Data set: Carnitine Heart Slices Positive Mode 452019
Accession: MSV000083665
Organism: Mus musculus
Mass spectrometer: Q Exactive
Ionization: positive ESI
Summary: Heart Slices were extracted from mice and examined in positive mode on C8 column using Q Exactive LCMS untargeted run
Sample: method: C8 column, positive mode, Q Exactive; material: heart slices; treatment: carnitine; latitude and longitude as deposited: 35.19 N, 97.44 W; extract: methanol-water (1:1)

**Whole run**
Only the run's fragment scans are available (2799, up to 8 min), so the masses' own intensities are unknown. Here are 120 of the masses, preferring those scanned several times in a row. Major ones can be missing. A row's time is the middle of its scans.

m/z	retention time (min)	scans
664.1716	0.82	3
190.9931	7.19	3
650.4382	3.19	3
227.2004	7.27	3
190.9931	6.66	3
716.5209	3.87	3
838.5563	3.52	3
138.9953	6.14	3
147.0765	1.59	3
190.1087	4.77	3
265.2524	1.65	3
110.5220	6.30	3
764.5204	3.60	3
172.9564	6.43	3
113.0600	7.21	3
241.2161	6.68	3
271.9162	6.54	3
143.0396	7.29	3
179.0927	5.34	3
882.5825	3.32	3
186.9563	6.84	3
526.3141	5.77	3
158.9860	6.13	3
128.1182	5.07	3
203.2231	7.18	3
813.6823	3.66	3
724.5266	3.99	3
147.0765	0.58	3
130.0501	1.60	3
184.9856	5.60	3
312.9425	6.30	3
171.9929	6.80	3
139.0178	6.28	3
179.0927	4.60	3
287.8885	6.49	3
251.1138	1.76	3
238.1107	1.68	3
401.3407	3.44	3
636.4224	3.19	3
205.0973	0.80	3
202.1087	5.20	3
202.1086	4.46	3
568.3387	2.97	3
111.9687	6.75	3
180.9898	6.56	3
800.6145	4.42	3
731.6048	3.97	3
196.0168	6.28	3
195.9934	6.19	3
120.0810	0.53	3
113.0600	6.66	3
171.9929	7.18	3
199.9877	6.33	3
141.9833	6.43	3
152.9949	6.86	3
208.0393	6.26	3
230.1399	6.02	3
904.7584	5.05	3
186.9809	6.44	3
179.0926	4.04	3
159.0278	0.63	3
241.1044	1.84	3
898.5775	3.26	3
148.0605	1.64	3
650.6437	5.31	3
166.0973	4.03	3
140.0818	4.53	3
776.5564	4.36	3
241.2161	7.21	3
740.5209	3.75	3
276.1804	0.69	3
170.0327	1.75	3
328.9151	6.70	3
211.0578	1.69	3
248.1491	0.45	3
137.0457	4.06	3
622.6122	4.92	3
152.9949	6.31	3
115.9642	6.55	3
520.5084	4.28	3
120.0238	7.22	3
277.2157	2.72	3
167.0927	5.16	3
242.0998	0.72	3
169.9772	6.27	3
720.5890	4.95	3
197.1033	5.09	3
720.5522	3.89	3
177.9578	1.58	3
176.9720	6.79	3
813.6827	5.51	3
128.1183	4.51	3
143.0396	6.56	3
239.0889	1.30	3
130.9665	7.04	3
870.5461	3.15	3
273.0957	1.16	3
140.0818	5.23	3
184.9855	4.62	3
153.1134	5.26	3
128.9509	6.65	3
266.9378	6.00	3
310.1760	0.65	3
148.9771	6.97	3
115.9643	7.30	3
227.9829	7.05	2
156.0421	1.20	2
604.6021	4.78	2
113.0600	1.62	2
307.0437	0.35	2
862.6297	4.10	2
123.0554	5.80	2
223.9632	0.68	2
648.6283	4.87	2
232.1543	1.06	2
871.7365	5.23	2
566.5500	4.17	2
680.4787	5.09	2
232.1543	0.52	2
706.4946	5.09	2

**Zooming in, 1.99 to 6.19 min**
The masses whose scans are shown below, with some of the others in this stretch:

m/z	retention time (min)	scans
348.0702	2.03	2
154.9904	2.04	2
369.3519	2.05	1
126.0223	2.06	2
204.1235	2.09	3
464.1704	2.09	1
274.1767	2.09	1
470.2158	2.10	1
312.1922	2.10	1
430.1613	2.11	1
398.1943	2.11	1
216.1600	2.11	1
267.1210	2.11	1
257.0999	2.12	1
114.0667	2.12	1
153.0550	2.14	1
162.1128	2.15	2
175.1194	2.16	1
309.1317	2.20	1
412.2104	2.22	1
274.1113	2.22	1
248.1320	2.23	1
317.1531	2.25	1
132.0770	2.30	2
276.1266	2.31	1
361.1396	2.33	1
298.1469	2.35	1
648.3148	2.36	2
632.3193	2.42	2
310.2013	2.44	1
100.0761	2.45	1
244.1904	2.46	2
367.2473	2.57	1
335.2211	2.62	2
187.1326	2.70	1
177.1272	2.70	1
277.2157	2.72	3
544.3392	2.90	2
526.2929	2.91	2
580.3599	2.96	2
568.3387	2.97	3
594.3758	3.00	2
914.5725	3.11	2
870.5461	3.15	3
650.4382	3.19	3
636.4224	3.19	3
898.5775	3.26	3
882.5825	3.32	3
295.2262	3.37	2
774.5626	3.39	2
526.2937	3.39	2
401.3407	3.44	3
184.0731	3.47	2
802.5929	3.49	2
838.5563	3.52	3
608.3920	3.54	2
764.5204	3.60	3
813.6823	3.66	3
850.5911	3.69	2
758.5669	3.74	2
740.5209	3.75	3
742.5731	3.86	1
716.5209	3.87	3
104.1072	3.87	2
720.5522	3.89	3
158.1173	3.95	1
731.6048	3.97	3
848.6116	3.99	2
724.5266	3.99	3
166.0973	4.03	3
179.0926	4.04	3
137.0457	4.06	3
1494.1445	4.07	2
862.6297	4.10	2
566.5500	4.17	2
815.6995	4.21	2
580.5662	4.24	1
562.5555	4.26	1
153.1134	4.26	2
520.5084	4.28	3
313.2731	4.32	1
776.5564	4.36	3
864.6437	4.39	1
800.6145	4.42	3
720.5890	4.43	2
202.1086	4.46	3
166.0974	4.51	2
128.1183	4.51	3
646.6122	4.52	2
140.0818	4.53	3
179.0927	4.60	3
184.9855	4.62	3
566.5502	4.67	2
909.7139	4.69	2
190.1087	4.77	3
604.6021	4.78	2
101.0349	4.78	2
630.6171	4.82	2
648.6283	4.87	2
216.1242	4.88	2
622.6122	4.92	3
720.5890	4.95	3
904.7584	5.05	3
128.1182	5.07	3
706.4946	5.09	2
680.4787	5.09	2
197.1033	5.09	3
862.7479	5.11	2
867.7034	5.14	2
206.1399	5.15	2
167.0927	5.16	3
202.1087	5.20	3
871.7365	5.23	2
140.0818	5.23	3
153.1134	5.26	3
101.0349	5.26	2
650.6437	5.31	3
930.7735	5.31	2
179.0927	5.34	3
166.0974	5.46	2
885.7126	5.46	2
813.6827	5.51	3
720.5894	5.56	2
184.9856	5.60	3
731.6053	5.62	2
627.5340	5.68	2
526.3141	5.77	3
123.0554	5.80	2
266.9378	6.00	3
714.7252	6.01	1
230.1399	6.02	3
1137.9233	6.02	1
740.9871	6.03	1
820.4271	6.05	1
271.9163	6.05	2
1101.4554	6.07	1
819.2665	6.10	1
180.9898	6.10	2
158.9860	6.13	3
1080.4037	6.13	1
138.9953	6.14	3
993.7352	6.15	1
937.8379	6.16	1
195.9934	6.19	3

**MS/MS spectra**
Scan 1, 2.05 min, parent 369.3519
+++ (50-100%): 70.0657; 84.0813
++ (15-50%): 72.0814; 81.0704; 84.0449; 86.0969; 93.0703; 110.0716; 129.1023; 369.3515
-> Fragments with one fitting formula: 129.1023 C6H13N2O+, 110.0716 C5H8N3+, 93.0703 C7H9+, 86.0969 C5H12N+, 84.0813 C5H10N+, 84.0449 C4H6NO+, 81.0704 C6H9+, 72.0814 C4H10N+, 70.0657 C4H8N+. Possible markers: 110.0716 (histidine immonium), 84.0813 (lysine or pipecolate immonium), 84.0449 (glutamate or glutamine fragment). Formula: undetermined. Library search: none.

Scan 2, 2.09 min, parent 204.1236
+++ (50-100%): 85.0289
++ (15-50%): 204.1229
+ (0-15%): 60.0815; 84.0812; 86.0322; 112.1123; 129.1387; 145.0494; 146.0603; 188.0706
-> Ion formula probably C9H18NO4+. Confidence 0.87.
Peak assignments:
  m/z 60.0815 C3H10N+
  m/z 84.0812 C5H10N+
  m/z 85.0289 C4H5O2+
  m/z 112.1123 C7H14N+
  m/z 145.0494 C6H9O4+
  m/z 204.1229 C9H18NO4+ precursor

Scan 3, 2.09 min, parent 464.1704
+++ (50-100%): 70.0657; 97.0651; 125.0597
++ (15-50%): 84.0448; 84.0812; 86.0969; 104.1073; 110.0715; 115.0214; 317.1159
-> Ion formula probably C18H30N3O9S+. Confidence 0.69.
Peak assignments:
  m/z 70.0657 C4H8N+
  m/z 84.0448 C4H6NO+
  m/z 84.0812 C5H10N+
  m/z 86.0969 C5H12N+
  m/z 97.0651 C6H9O+
  m/z 104.1073 C5H14NO+
  m/z 110.0715 C5H8N3+
  m/z 115.0214 C5H7OS+
  m/z 125.0597 C7H9O2+

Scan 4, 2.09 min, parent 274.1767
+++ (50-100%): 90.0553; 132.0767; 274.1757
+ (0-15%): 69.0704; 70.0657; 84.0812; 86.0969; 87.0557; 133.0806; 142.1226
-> Ranked ion formulas (unconfirmed): C12H24N3O4+, score 0.56. If right, neutral C12H23N3O4, [M+H]+. Under C12H24N3O4+: assigned product ions: 142.1226 C8H16NO+, 132.0767 C4H10N3O2+, 90.0553 C3H8NO2+, 87.0557 C3H7N2O+, 86.0969 C5H12N+, 84.0812 C5H10N+, 70.0657 C4H8N+, 69.0704 C5H9+. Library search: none.

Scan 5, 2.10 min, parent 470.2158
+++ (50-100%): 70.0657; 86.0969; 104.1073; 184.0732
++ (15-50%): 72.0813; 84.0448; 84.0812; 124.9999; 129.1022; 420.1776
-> Ion formula probably C19H37NO10P+. A better scan would help confirm this. Confidence 0.82.
Peak assignments:
  m/z 70.0657 C4H8N+
  m/z 72.0813 C4H10N+
  m/z 84.0448 C4H6NO+
  m/z 84.0812 C5H10N+
  m/z 86.0969 C5H12N+
  m/z 104.1073 C5H14NO+
  m/z 124.9999 C2H6O4P+
  m/z 420.1776 C18H31NO8P+

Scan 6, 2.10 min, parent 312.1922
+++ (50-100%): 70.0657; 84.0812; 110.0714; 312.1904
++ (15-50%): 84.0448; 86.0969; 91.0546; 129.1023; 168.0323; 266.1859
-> Fragments with one fitting formula: 110.0714 C5H8N3+, 91.0546 C7H7+, 86.0969 C5H12N+, 84.0812 C5H10N+, 84.0448 C4H6NO+, 70.0657 C4H8N+. Possible markers: 110.0714 (histidine immonium), 91.0546 (benzyl or tropylium), 84.0812 (lysine or pipecolate immonium). Ranked ion formulas (unconfirmed): C15H26N3O4+, score 0.31. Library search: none.

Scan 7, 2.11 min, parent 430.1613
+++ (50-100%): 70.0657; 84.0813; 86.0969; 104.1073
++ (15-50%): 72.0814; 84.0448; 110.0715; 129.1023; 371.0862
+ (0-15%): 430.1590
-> Fragments with one fitting formula: 110.0715 C5H8N3+, 104.1073 C5H14NO+, 86.0969 C5H12N+, 84.0813 C5H10N+, 84.0448 C4H6NO+, 72.0814 C4H10N+, 70.0657 C4H8N+. Possible markers: 110.0715 (histidine immonium), 104.1073 (choline), 84.0813 (lysine or pipecolate immonium). Ranked ion formulas (unconfirmed): C22H28N3O2S2+, score 0.43. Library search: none.

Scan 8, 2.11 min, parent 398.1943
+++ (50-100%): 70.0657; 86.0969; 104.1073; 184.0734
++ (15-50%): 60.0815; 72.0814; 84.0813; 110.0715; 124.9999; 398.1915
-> Tentatively the lipid LPC 8:1;O (C16H32NO8P, [M+H]+). Confidence 0.57.
Peak assignments:
  m/z 60.0815 C3H10N+
  m/z 70.0657 C4H8N+
  m/z 72.0814 C4H10N+
  m/z 84.0813 C5H10N+
  m/z 86.0969 C5H12N+
  m/z 104.1073 C5H14NO+
  m/z 124.9999 C2H6O4P+
  m/z 398.1915 C16H33NO8P+ precursor

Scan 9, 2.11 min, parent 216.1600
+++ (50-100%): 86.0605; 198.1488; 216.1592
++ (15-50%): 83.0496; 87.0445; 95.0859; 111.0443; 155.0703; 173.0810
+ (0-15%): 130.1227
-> Ion C11H22NO3+, likely [M+H]+ of C11H21NO3; structure open. Confidence 0.79.
Peak assignments:
  m/z 83.0496 C5H7O+
  m/z 86.0605 C4H8NO+
  m/z 87.0445 C4H7O2+
  m/z 95.0859 C7H11+
  m/z 111.0443 C6H7O2+
  m/z 130.1227 C7H16NO+
  m/z 198.1488 C11H20NO2+
  m/z 216.1592 C11H22NO3+ precursor

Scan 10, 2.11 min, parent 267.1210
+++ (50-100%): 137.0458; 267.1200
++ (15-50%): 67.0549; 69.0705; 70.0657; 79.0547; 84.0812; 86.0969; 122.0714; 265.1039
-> Fragments with one fitting formula: 122.0714 C6H8N3+, 86.0969 C5H12N+, 84.0812 C5H10N+, 79.0547 C6H7+, 70.0657 C4H8N+, 69.0705 C5H9+, 67.0549 C5H7+. Possible markers: 86.0969 (leucine or isoleucine immonium), 84.0812 (lysine or pipecolate immonium), 70.0657 (proline immonium). Formula: undetermined. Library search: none.

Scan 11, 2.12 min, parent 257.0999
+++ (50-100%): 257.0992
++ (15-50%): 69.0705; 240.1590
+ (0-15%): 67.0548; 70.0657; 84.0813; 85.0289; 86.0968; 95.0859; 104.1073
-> Fragments with one fitting formula: 104.1073 C5H14NO+, 95.0859 C7H11+, 86.0968 C5H12N+, 85.0289 C4H5O2+, 84.0813 C5H10N+, 70.0657 C4H8N+, 69.0705 C5H9+, 67.0548 C5H7+. Possible markers: 104.1073 (choline), 86.0968 (leucine or isoleucine immonium), 84.0813 (lysine or pipecolate immonium). Formula: undetermined. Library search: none.

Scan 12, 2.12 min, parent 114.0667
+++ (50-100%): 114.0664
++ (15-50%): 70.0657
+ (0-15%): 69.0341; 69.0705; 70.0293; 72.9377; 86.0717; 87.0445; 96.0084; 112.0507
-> Precursor loses CO to 86.0717. Fragments with one fitting formula: 112.0507 C4H6N3O+, 87.0445 C4H7O2+, 86.0717 C3H8N3+, 70.0657 C4H8N+, 70.0293 C3H4NO+, 69.0705 C5H9+, 69.0341 C4H5O+. Possible markers: 70.0657 (proline immonium). Formula: undetermined. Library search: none.

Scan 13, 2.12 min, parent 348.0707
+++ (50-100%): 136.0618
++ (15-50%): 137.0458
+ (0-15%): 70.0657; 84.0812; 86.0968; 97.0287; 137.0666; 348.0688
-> [M+H]+ of C10H14N5O7P, probably adenosine 5'-monophosphate, Nc1ncnc2c1ncn2C1OC(COP(=O)(O)O)C(O)C1O. Confidence 0.75. Class: Purine nucleotides.
Peak assignments:
  m/z 70.0657 C4H8N+
  m/z 84.0812 C5H10N+
  m/z 86.0968 C5H12N+
  m/z 97.0287 C5H5O2+
  m/z 348.0688 C10H15N5O7P+ precursor
Ranked candidates for C10H14N5O7P [M+H]+:
  adenosine 5'-monophosphate, Nc1ncnc2c1ncn2C1OC(COP(=O)(O)O)C(O)C1O: 0.75
  2'-Adenylic acid, Nc1ncnc2c1ncn2C1OC(CO)C(O)C1OP(=O)(O)O: 0.03
  something else: 0.22

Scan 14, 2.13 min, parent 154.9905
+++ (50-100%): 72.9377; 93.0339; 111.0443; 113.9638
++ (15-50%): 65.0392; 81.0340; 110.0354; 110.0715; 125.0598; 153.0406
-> Likely iron adduct ion: FeC4H7N2O+. A better scan would help confirm this. Confidence 0.91.

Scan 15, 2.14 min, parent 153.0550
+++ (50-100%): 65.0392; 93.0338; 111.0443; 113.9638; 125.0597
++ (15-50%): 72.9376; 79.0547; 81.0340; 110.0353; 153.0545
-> Ion C8H9O3+, likely [M+H]+ of C8H8O3; structure open. Confidence 0.83.
Peak assignments:
  m/z 65.0392 C5H5+
  m/z 79.0547 C6H7+
  m/z 81.0340 C5H5O+
  m/z 93.0338 C6H5O+
  m/z 111.0443 C6H7O2+
  m/z 125.0597 C7H9O2+
  m/z 153.0545 C8H9O3+ precursor

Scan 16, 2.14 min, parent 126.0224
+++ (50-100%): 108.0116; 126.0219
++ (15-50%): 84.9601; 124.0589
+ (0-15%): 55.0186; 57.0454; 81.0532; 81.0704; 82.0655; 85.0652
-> Taurine, NCCS(=O)(=O)O; C2H7NO3S, [M+H]+. No standard was run.

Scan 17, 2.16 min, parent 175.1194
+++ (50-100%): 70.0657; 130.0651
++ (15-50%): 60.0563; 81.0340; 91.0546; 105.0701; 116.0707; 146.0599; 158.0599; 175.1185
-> Ion C6H15N4O2+, likely [M+H]+ of C6H14N4O2; structure open.

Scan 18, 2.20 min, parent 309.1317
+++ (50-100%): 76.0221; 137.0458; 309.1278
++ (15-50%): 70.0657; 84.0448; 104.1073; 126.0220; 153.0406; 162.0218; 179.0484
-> Fragments with one fitting formula: 104.1073 C5H14NO+, 84.0448 C4H6NO+, 70.0657 C4H8N+. Possible markers: 104.1073 (choline), 84.0448 (glutamate or glutamine fragment), 70.0657 (proline immonium). Formula: undetermined. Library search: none.

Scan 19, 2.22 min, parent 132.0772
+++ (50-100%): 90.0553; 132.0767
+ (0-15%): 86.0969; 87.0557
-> [M+H]+ of C4H9N3O2, probably Creatine, CN(CC(=O)O)C(=N)N. Confidence 0.89.
Peak assignments:
  m/z 87.0557 C3H7N2O+
  m/z 90.0553 C3H8NO2+
  m/z 132.0767 C4H10N3O2+ precursor
Ranked candidates for C4H9N3O2 [M+H]+:
  Creatine, CN(CC(=O)O)C(=N)N: 0.89
  something else: 0.11

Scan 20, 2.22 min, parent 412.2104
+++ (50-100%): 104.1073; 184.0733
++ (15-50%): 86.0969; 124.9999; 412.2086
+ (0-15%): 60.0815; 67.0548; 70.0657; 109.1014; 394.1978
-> Tentatively the lipid LPC 9:1;O (C17H34NO8P, [M+H]+). Confidence 0.76.
Peak assignments:
  m/z 60.0815 C3H10N+
  m/z 67.0548 C5H7+
  m/z 70.0657 C4H8N+
  m/z 86.0969 C5H12N+
  m/z 104.1073 C5H14NO+
  m/z 109.1014 C8H13+
  m/z 124.9999 C2H6O4P+
  m/z 412.2086 C17H35NO8P+ precursor

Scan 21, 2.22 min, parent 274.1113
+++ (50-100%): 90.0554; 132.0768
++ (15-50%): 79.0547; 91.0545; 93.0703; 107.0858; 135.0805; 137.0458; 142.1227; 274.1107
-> Fragments with one fitting formula: 107.0858 C8H11+, 93.0703 C7H9+, 91.0545 C7H7+, 90.0554 C3H8NO2+, 79.0547 C6H7+. Possible markers: 91.0545 (benzyl or tropylium). Formula: undetermined. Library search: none.

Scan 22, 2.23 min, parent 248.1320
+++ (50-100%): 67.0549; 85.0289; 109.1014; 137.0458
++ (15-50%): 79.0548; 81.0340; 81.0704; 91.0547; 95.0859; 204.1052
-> Ion formula probably C11H22NO3S+. A better scan would help confirm this. Confidence 0.51.
Peak assignments:
  m/z 67.0549 C5H7+
  m/z 79.0548 C6H7+
  m/z 81.0340 C5H5O+
  m/z 81.0704 C6H9+
  m/z 85.0289 C4H5O2+
  m/z 91.0547 C7H7+
  m/z 95.0859 C7H11+
  m/z 109.1014 C8H13+
  m/z 204.1052 C9H18NO2S+

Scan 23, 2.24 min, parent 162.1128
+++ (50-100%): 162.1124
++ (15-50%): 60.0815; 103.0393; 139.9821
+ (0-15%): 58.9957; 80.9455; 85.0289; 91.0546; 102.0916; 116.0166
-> Ion formula probably C7H16NO3+. Confidence 0.84.
Peak assignments:
  m/z 60.0815 C3H10N+
  m/z 85.0289 C4H5O2+
  m/z 91.0546 C7H7+
  m/z 102.0916 C5H12NO+
  m/z 103.0393 C4H7O3+
  m/z 162.1124 C7H16NO3+ precursor

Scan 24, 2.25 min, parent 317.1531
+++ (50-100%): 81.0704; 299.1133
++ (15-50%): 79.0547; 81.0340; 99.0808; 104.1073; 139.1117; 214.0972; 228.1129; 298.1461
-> Ion formula probably C14H25N2O4S+. Another ion of the same compound would help confirm this. Confidence 0.75.
Peak assignments:
  m/z 79.0547 C6H7+
  m/z 81.0340 C5H5O+
  m/z 81.0704 C6H9+
  m/z 99.0808 C6H11O+
  m/z 104.1073 C5H14NO+
  m/z 139.1117 C9H15O+

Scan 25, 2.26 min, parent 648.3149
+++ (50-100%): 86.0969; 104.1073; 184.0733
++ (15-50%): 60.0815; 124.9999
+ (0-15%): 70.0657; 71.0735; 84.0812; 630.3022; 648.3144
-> Fragments with one fitting formula: 104.1073 C5H14NO+, 86.0969 C5H12N+, 84.0812 C5H10N+, 70.0657 C4H8N+, 60.0815 C3H10N+. Possible markers: 104.1073 (choline). Formula: undetermined. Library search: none.

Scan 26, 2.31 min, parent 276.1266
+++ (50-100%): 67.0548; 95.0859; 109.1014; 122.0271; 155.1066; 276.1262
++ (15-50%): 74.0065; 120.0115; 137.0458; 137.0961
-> The ion is C12H22NO4S+. Confidence 0.99. Class: Carboxylic acids and derivatives.
Peak assignments:
  m/z 67.0548 C5H7+
  m/z 74.0065 C2H4NS+
  m/z 95.0859 C7H11+
  m/z 109.1014 C8H13+
  m/z 120.0115 C3H6NO2S+
  m/z 122.0271 C3H8NO2S+
  m/z 137.0961 C9H13O+
  m/z 155.1066 C9H15O2+
  m/z 276.1262 C12H22NO4S+ precursor

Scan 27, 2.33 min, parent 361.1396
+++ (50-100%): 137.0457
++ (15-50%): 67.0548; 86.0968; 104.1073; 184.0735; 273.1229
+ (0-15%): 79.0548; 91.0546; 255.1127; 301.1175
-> Fragments with one fitting formula: 104.1073 C5H14NO+, 91.0546 C7H7+, 86.0968 C5H12N+, 79.0548 C6H7+, 67.0548 C5H7+. Possible markers: 104.1073 (choline). Formula: undetermined. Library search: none.

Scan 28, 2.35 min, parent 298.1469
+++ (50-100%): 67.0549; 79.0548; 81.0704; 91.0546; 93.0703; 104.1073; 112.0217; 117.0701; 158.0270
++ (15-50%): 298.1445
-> Precursor ion composition C15H24NO3S+; no structure assigned.
Peak assignments:
  m/z 67.0549 C5H7+
  m/z 79.0548 C6H7+
  m/z 81.0704 C6H9+
  m/z 91.0546 C7H7+
  m/z 93.0703 C7H9+
  m/z 104.1073 C5H14NO+
  m/z 112.0217 C5H6NS+
  m/z 117.0701 C9H9+
  m/z 158.0270 C6H8NO2S+
  m/z 298.1445 C15H24NO3S+ precursor

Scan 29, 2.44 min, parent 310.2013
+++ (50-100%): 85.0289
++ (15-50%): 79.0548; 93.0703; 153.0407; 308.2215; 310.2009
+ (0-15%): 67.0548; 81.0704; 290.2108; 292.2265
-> acylcarnitine; CAR 10:3; C17H27NO4; [M+H]+. The chain is known only by its carbons and double bonds.
Peak assignments:
  m/z 67.0548 C5H7+
  m/z 79.0548 C6H7+
  m/z 81.0704 C6H9+
  m/z 85.0289 C4H5O2+
  m/z 93.0703 C7H9+
  m/z 310.2009 C17H28NO4+ precursor

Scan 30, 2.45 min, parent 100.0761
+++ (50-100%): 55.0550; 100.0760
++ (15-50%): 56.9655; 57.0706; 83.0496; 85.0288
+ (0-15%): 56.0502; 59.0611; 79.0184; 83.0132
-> Ion C5H10NO+, likely [M+H]+ of C5H9NO; structure open. Confidence 0.76.
Peak assignments:
  m/z 55.0550 C4H7+
  m/z 56.0502 C3H6N+
  m/z 57.0706 C4H9+
  m/z 83.0496 C5H7O+
  m/z 100.0760 C5H10NO+ precursor
Ranked candidates for C5H9NO [M+H]+:
  2-methylbut-2-enamide, CC=C(C)C(N)=O: 0.17
  something else: 0.83

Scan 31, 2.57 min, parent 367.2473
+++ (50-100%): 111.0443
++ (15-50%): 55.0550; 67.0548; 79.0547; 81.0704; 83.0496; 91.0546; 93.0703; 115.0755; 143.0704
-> The ion is C21H35O5+. Confidence 0.99.
Peak assignments:
  m/z 55.0550 C4H7+
  m/z 67.0548 C5H7+
  m/z 79.0547 C6H7+
  m/z 81.0704 C6H9+
  m/z 83.0496 C5H7O+
  m/z 91.0546 C7H7+
  m/z 93.0703 C7H9+
  m/z 111.0443 C6H7O2+
  m/z 115.0755 C6H11O2+
  m/z 143.0704 C7H11O3+

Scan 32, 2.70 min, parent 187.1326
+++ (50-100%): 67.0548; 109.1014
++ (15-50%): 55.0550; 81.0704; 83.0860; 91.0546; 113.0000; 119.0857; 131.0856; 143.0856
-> Ion C10H19O3+, likely [M+H]+ of C10H18O3; structure open. Confidence 0.93.
Peak assignments:
  m/z 55.0550 C4H7+
  m/z 67.0548 C5H7+
  m/z 81.0704 C6H9+
  m/z 83.0860 C6H11+
  m/z 91.0546 C7H7+
  m/z 109.1014 C8H13+
  m/z 119.0857 C9H11+
Ranked candidates for C10H18O3 [M+H]+:
  Methyl 9-oxononanoate, COC(=O)CCCCCCCC=O: 0.33
  something else: 0.67

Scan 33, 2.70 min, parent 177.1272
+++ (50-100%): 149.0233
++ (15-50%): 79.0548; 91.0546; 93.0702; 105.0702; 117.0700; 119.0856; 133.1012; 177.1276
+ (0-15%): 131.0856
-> The ion is C12H17O+. Another ion of the same compound would help confirm this. Confidence 0.98.
Peak assignments:
  m/z 79.0548 C6H7+
  m/z 91.0546 C7H7+
  m/z 93.0702 C7H9+
  m/z 105.0702 C8H9+
  m/z 117.0700 C9H9+
  m/z 119.0856 C9H11+
  m/z 131.0856 C10H11+
  m/z 133.1012 C10H13+
  m/z 177.1276 C12H17O+ precursor

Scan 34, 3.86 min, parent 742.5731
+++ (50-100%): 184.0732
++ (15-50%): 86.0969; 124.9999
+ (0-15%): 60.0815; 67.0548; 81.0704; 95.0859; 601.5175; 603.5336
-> ether phosphatidylcholine; PC O-34:3; C42H80NO7P; [M+H]+. Only the total of carbons and double bonds is known.
Peak assignments:
  m/z 60.0815 C3H10N+
  m/z 67.0548 C5H7+
  m/z 81.0704 C6H9+
  m/z 86.0969 C5H12N+
  m/z 95.0859 C7H11+
  m/z 124.9999 C2H6O4P+

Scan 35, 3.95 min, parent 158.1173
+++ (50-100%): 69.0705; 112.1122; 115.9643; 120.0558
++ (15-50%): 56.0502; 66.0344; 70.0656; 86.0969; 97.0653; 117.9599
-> The ion is C8H16NO2+. Confidence 0.97.
Peak assignments:
  m/z 56.0502 C3H6N+
  m/z 66.0344 C4H4N+
  m/z 69.0705 C5H9+
  m/z 70.0656 C4H8N+
  m/z 86.0969 C5H12N+
  m/z 97.0653 C6H9O+
  m/z 112.1122 C7H14N+

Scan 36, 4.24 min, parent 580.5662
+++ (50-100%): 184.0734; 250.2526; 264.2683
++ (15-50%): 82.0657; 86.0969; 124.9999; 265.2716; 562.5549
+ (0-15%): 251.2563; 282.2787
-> Cer 37:1;O2, C37H73NO3, [M+H]+; ceramide by its class-specific fragments. Only the total of carbons and double bonds is known.
Peak assignments:
  m/z 82.0657 C5H8N+
  m/z 250.2526 C17H32N+
  m/z 264.2683 C18H34N+
  m/z 562.5549 C37H72NO2+

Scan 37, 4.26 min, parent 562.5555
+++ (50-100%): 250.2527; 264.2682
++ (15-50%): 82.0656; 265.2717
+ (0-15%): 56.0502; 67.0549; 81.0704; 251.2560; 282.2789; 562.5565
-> Comes out with scan 36, and together they fit one molecule, C37H73NO3, as [M+H]+ there and [M+H-H2O]+ here. The ion is then C37H72NO2+.
Peak assignments:
  m/z 56.0502 C3H6N+
  m/z 67.0549 C5H7+
  m/z 81.0704 C6H9+
  m/z 82.0656 C5H8N+
  m/z 250.2527 C17H32N+
  m/z 264.2682 C18H34N+
  m/z 282.2789 C18H36NO+
  m/z 562.5565 C37H72NO2+ precursor

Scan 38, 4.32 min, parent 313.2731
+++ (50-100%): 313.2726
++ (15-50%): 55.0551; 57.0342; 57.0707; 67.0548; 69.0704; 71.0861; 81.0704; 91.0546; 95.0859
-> Fragments with one fitting formula: 95.0859 C7H11+, 91.0546 C7H7+, 81.0704 C6H9+, 71.0861 C5H11+, 69.0704 C5H9+, 67.0548 C5H7+, 57.0707 C4H9+, 57.0342 C3H5O+, 55.0551 C4H7+. Possible markers: 91.0546 (benzyl or tropylium). Formula: undetermined. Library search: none.

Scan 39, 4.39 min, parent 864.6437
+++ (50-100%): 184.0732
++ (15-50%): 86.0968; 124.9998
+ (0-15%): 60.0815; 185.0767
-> Fragments are those of a phosphatidylcholine. Mass fits PC 42:5, C50H90NO8P, as [M+H]+.
Peak assignments:
  m/z 60.0815 C3H10N+
  m/z 86.0968 C5H12N+
  m/z 124.9998 C2H6O4P+

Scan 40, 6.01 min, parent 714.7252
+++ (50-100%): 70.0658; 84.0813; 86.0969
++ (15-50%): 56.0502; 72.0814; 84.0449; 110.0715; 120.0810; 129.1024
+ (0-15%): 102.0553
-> Fragments with one fitting formula: 129.1024 C6H13N2O+, 120.0810 C8H10N+, 110.0715 C5H8N3+, 102.0553 C4H8NO2+, 86.0969 C5H12N+, 84.0813 C5H10N+, 84.0449 C4H6NO+, 72.0814 C4H10N+, 70.0658 C4H8N+, 56.0502 C3H6N+. Possible markers: 120.0810 (phenylalanine immonium), 110.0715 (histidine immonium), 84.0813 (lysine or pipecolate immonium). Formula: undetermined. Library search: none.

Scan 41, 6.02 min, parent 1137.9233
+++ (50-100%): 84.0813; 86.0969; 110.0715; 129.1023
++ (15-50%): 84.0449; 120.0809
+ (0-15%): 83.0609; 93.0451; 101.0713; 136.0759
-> Fragments with one fitting formula: 136.0759 C8H10NO+, 120.0809 C8H10N+, 110.0715 C5H8N3+, 101.0713 C4H9N2O+, 93.0451 C5H5N2+, 86.0969 C5H12N+, 84.0813 C5H10N+, 84.0449 C4H6NO+, 83.0609 C4H7N2+. Possible markers: 120.0809 (phenylalanine immonium), 110.0715 (histidine immonium), 84.0813 (lysine or pipecolate immonium). Formula: undetermined. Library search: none.

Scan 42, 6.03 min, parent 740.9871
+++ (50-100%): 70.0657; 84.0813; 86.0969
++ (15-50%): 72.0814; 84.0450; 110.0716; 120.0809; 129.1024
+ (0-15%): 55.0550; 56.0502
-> Fragments with one fitting formula: 129.1024 C6H13N2O+, 120.0809 C8H10N+, 110.0716 C5H8N3+, 86.0969 C5H12N+, 84.0813 C5H10N+, 84.0450 C4H6NO+, 72.0814 C4H10N+, 70.0657 C4H8N+, 56.0502 C3H6N+, 55.0550 C4H7+. Possible markers: 120.0809 (phenylalanine immonium), 110.0716 (histidine immonium), 84.0813 (lysine or pipecolate immonium). Formula: undetermined. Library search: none.

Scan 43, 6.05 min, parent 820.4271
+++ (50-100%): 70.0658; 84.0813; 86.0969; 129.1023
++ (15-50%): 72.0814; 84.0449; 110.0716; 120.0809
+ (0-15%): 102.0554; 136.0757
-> Fragments with one fitting formula: 129.1023 C6H13N2O+, 120.0809 C8H10N+, 110.0716 C5H8N3+, 102.0554 C4H8NO2+, 86.0969 C5H12N+, 84.0813 C5H10N+, 84.0449 C4H6NO+, 72.0814 C4H10N+, 70.0658 C4H8N+. Possible markers: 120.0809 (phenylalanine immonium), 110.0716 (histidine immonium), 84.0813 (lysine or pipecolate immonium). Formula: undetermined. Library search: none.

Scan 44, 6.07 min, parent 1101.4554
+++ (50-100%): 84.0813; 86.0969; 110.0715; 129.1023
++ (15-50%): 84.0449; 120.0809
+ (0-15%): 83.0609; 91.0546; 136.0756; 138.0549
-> Fragments with one fitting formula: 120.0809 C8H10N+, 110.0715 C5H8N3+, 91.0546 C7H7+, 86.0969 C5H12N+, 84.0813 C5H10N+, 84.0449 C4H6NO+, 83.0609 C4H7N2+. Possible markers: 120.0809 (phenylalanine immonium), 110.0715 (histidine immonium), 84.0813 (lysine or pipecolate immonium). Formula: undetermined. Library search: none.

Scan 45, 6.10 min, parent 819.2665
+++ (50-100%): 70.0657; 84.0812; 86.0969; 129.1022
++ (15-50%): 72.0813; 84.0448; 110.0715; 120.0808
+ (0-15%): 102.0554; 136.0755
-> Fragments with one fitting formula: 120.0808 C8H10N+, 110.0715 C5H8N3+, 102.0554 C4H8NO2+, 86.0969 C5H12N+, 84.0812 C5H10N+, 84.0448 C4H6NO+, 72.0813 C4H10N+, 70.0657 C4H8N+. Possible markers: 120.0808 (phenylalanine immonium), 110.0715 (histidine immonium), 84.0812 (lysine or pipecolate immonium). Formula: undetermined. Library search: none.

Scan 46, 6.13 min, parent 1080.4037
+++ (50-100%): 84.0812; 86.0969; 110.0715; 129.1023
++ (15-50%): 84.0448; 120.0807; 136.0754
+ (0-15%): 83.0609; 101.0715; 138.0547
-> Fragments with one fitting formula: 120.0807 C8H10N+, 110.0715 C5H8N3+, 101.0715 C4H9N2O+, 86.0969 C5H12N+, 84.0812 C5H10N+, 84.0448 C4H6NO+, 83.0609 C4H7N2+. Possible markers: 120.0807 (phenylalanine immonium), 110.0715 (histidine immonium), 86.0969 (leucine or isoleucine immonium). Formula: undetermined. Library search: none.

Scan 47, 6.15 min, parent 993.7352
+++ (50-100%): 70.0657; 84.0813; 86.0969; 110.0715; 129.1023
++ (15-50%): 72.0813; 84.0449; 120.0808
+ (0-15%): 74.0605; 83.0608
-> Fragments with one fitting formula: 120.0808 C8H10N+, 110.0715 C5H8N3+, 86.0969 C5H12N+, 84.0813 C5H10N+, 84.0449 C4H6NO+, 83.0608 C4H7N2+, 74.0605 C3H8NO+, 72.0813 C4H10N+, 70.0657 C4H8N+. Possible markers: 120.0808 (phenylalanine immonium), 110.0715 (histidine immonium), 86.0969 (leucine or isoleucine immonium). Formula: undetermined. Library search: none.

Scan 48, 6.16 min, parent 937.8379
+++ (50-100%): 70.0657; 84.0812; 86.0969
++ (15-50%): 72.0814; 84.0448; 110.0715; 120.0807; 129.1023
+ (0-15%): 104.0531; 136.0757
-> Fragments with one fitting formula: 120.0807 C8H10N+, 110.0715 C5H8N3+, 86.0969 C5H12N+, 84.0812 C5H10N+, 84.0448 C4H6NO+, 72.0814 C4H10N+, 70.0657 C4H8N+. Possible markers: 120.0807 (phenylalanine immonium), 110.0715 (histidine immonium), 86.0969 (leucine or isoleucine immonium). Formula: undetermined. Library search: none.

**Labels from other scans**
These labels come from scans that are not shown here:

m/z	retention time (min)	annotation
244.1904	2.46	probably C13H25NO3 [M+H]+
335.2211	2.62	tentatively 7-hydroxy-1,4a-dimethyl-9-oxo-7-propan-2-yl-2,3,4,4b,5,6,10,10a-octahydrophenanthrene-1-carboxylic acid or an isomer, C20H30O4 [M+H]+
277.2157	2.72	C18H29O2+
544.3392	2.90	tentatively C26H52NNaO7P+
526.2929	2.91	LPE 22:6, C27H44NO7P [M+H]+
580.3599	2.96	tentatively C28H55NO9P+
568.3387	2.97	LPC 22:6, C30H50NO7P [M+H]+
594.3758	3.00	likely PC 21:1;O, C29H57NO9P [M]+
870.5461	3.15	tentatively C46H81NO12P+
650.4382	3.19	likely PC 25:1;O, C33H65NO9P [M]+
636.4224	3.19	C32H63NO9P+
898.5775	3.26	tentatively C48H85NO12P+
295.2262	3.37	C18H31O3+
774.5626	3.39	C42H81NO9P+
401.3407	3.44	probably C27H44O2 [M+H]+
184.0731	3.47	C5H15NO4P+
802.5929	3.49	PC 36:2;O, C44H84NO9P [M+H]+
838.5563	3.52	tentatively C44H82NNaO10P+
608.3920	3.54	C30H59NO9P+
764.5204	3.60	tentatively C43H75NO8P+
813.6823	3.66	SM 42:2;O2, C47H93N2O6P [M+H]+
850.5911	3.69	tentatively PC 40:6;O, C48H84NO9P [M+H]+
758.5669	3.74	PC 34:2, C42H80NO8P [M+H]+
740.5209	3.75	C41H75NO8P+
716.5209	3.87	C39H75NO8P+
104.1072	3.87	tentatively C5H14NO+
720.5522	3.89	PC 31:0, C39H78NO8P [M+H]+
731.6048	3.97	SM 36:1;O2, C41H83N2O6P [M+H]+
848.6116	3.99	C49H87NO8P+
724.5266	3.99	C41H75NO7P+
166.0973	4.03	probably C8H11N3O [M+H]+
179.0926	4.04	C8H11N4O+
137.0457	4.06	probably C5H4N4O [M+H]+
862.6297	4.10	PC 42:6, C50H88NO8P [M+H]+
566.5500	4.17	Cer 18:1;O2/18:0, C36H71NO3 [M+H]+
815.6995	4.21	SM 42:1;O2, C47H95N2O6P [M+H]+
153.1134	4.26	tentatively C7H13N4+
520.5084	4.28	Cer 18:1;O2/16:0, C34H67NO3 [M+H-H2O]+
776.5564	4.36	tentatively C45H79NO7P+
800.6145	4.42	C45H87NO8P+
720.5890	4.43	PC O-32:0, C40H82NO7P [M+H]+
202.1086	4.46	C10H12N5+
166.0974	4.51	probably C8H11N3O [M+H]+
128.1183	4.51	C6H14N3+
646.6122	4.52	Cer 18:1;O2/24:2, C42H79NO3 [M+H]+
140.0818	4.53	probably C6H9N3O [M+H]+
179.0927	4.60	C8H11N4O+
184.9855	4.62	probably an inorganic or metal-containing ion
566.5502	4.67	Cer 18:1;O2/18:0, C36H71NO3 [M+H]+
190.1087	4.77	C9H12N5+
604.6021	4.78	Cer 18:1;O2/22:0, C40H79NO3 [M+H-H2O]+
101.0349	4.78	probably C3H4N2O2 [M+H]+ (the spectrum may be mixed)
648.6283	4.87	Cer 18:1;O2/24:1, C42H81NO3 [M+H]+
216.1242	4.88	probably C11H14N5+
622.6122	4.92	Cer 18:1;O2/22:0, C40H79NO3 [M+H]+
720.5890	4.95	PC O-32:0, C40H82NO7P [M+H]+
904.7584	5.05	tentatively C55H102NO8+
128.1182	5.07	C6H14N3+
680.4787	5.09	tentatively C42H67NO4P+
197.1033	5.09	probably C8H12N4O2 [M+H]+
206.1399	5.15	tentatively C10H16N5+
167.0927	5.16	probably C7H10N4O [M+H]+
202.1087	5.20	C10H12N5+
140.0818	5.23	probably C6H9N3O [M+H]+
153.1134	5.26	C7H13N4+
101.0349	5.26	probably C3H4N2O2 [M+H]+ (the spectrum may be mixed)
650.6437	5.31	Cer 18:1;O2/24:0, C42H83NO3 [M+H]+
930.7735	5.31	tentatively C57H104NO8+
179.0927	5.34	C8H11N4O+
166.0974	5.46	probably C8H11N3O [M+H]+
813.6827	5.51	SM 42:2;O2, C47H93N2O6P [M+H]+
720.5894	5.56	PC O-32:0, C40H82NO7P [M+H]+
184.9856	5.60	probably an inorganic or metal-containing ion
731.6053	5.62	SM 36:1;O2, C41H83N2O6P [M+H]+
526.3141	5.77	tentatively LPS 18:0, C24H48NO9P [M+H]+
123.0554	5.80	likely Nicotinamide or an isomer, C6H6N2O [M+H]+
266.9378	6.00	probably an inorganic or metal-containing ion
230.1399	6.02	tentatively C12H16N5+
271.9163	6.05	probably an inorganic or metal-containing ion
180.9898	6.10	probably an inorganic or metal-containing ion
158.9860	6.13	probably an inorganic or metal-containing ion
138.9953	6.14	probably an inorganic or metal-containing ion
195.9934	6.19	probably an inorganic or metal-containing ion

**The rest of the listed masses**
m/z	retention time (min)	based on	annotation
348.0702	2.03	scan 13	likely adenosine 5'-monophosphate, C10H14N5O7P [M+H]+
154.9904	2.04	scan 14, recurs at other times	probably an iron adduct ion (perhaps background, or a peak's tail)
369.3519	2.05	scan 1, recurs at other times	unknown (perhaps background, or a peak's tail)
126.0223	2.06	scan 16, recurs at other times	likely Taurine, C2H7NO3S [M+H]+ (perhaps background, or a peak's tail)
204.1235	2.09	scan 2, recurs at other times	tentatively C9H18NO4+ (perhaps background, or a peak's tail)
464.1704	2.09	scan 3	tentatively C18H30N3O9S+
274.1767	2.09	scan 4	unknown
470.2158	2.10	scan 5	tentatively C19H37NO10P+
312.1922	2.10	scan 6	unknown
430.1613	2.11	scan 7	unknown
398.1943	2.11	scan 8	tentatively LPC 8:1;O, C16H32NO8P [M+H]+
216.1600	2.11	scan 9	probably C11H21NO3 [M+H]+
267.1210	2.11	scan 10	unknown
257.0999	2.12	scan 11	unknown
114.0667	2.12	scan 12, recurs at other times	unknown (perhaps background, or a peak's tail)
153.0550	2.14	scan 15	probably C8H8O3 [M+H]+
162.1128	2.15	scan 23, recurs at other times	tentatively C7H16NO3+ (perhaps background, or a peak's tail)
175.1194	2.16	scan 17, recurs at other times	probably C6H14N4O2 [M+H]+ (perhaps background, or a peak's tail)
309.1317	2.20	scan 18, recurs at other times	unknown (perhaps background, or a peak's tail)
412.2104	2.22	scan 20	tentatively LPC 9:1;O, C17H34NO8P [M+H]+
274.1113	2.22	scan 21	unknown
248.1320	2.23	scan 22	tentatively C11H22NO3S+
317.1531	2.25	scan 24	tentatively C14H25N2O4S+
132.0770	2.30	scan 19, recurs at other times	likely Creatine, C4H9N3O2 [M+H]+ (perhaps background, or a peak's tail)
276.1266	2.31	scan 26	C12H22NO4S+
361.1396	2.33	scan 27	unknown
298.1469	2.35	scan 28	C15H24NO3S+
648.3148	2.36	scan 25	unknown
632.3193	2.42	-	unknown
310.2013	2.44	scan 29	CAR 10:3, C17H27NO4 [M+H]+
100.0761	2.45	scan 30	probably C5H9NO [M+H]+
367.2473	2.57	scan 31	C21H35O5+
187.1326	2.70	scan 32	probably C10H18O3 [M+H]+
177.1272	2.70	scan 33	probably C12H17O+
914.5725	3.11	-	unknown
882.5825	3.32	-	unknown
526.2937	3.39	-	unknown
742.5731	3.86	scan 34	PC O-34:3, C42H80NO7P [M+H]+
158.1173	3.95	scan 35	C8H16NO2+
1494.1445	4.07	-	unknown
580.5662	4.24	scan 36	Cer 37:1;O2, C37H73NO3 [M+H]+
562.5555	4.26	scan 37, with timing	probably [M+H-H2O]+ of the molecule that gives 580.5662 (Cer 37:1;O2)
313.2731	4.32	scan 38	unknown
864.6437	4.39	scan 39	PC 42:5, C50H90NO8P [M+H]+
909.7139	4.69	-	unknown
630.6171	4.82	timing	probably [M+H-H2O]+ of the molecule that gives 648.6283 (Cer 18:1;O2/24:1)
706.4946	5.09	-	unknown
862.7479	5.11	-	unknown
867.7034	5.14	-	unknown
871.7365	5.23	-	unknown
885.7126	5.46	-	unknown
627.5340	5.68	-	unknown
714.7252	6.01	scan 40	unknown
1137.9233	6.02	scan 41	unknown
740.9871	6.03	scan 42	unknown
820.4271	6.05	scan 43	unknown
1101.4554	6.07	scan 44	unknown
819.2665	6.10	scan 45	unknown
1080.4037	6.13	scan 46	unknown
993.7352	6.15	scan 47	unknown
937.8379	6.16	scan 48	unknown

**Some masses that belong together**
- At 4.24 min, 2 masses probably come from one molecule, Cer 37:1;O2 (C37H73NO3): 580.5662 [M+H]+ and 562.5555 [M+H-H2O]+.
- At 4.87 min, 2 masses probably come from one molecule, Cer 18:1;O2/24:1 (C42H81NO3): 648.6283 [M+H]+ and 630.6171 [M+H-H2O]+.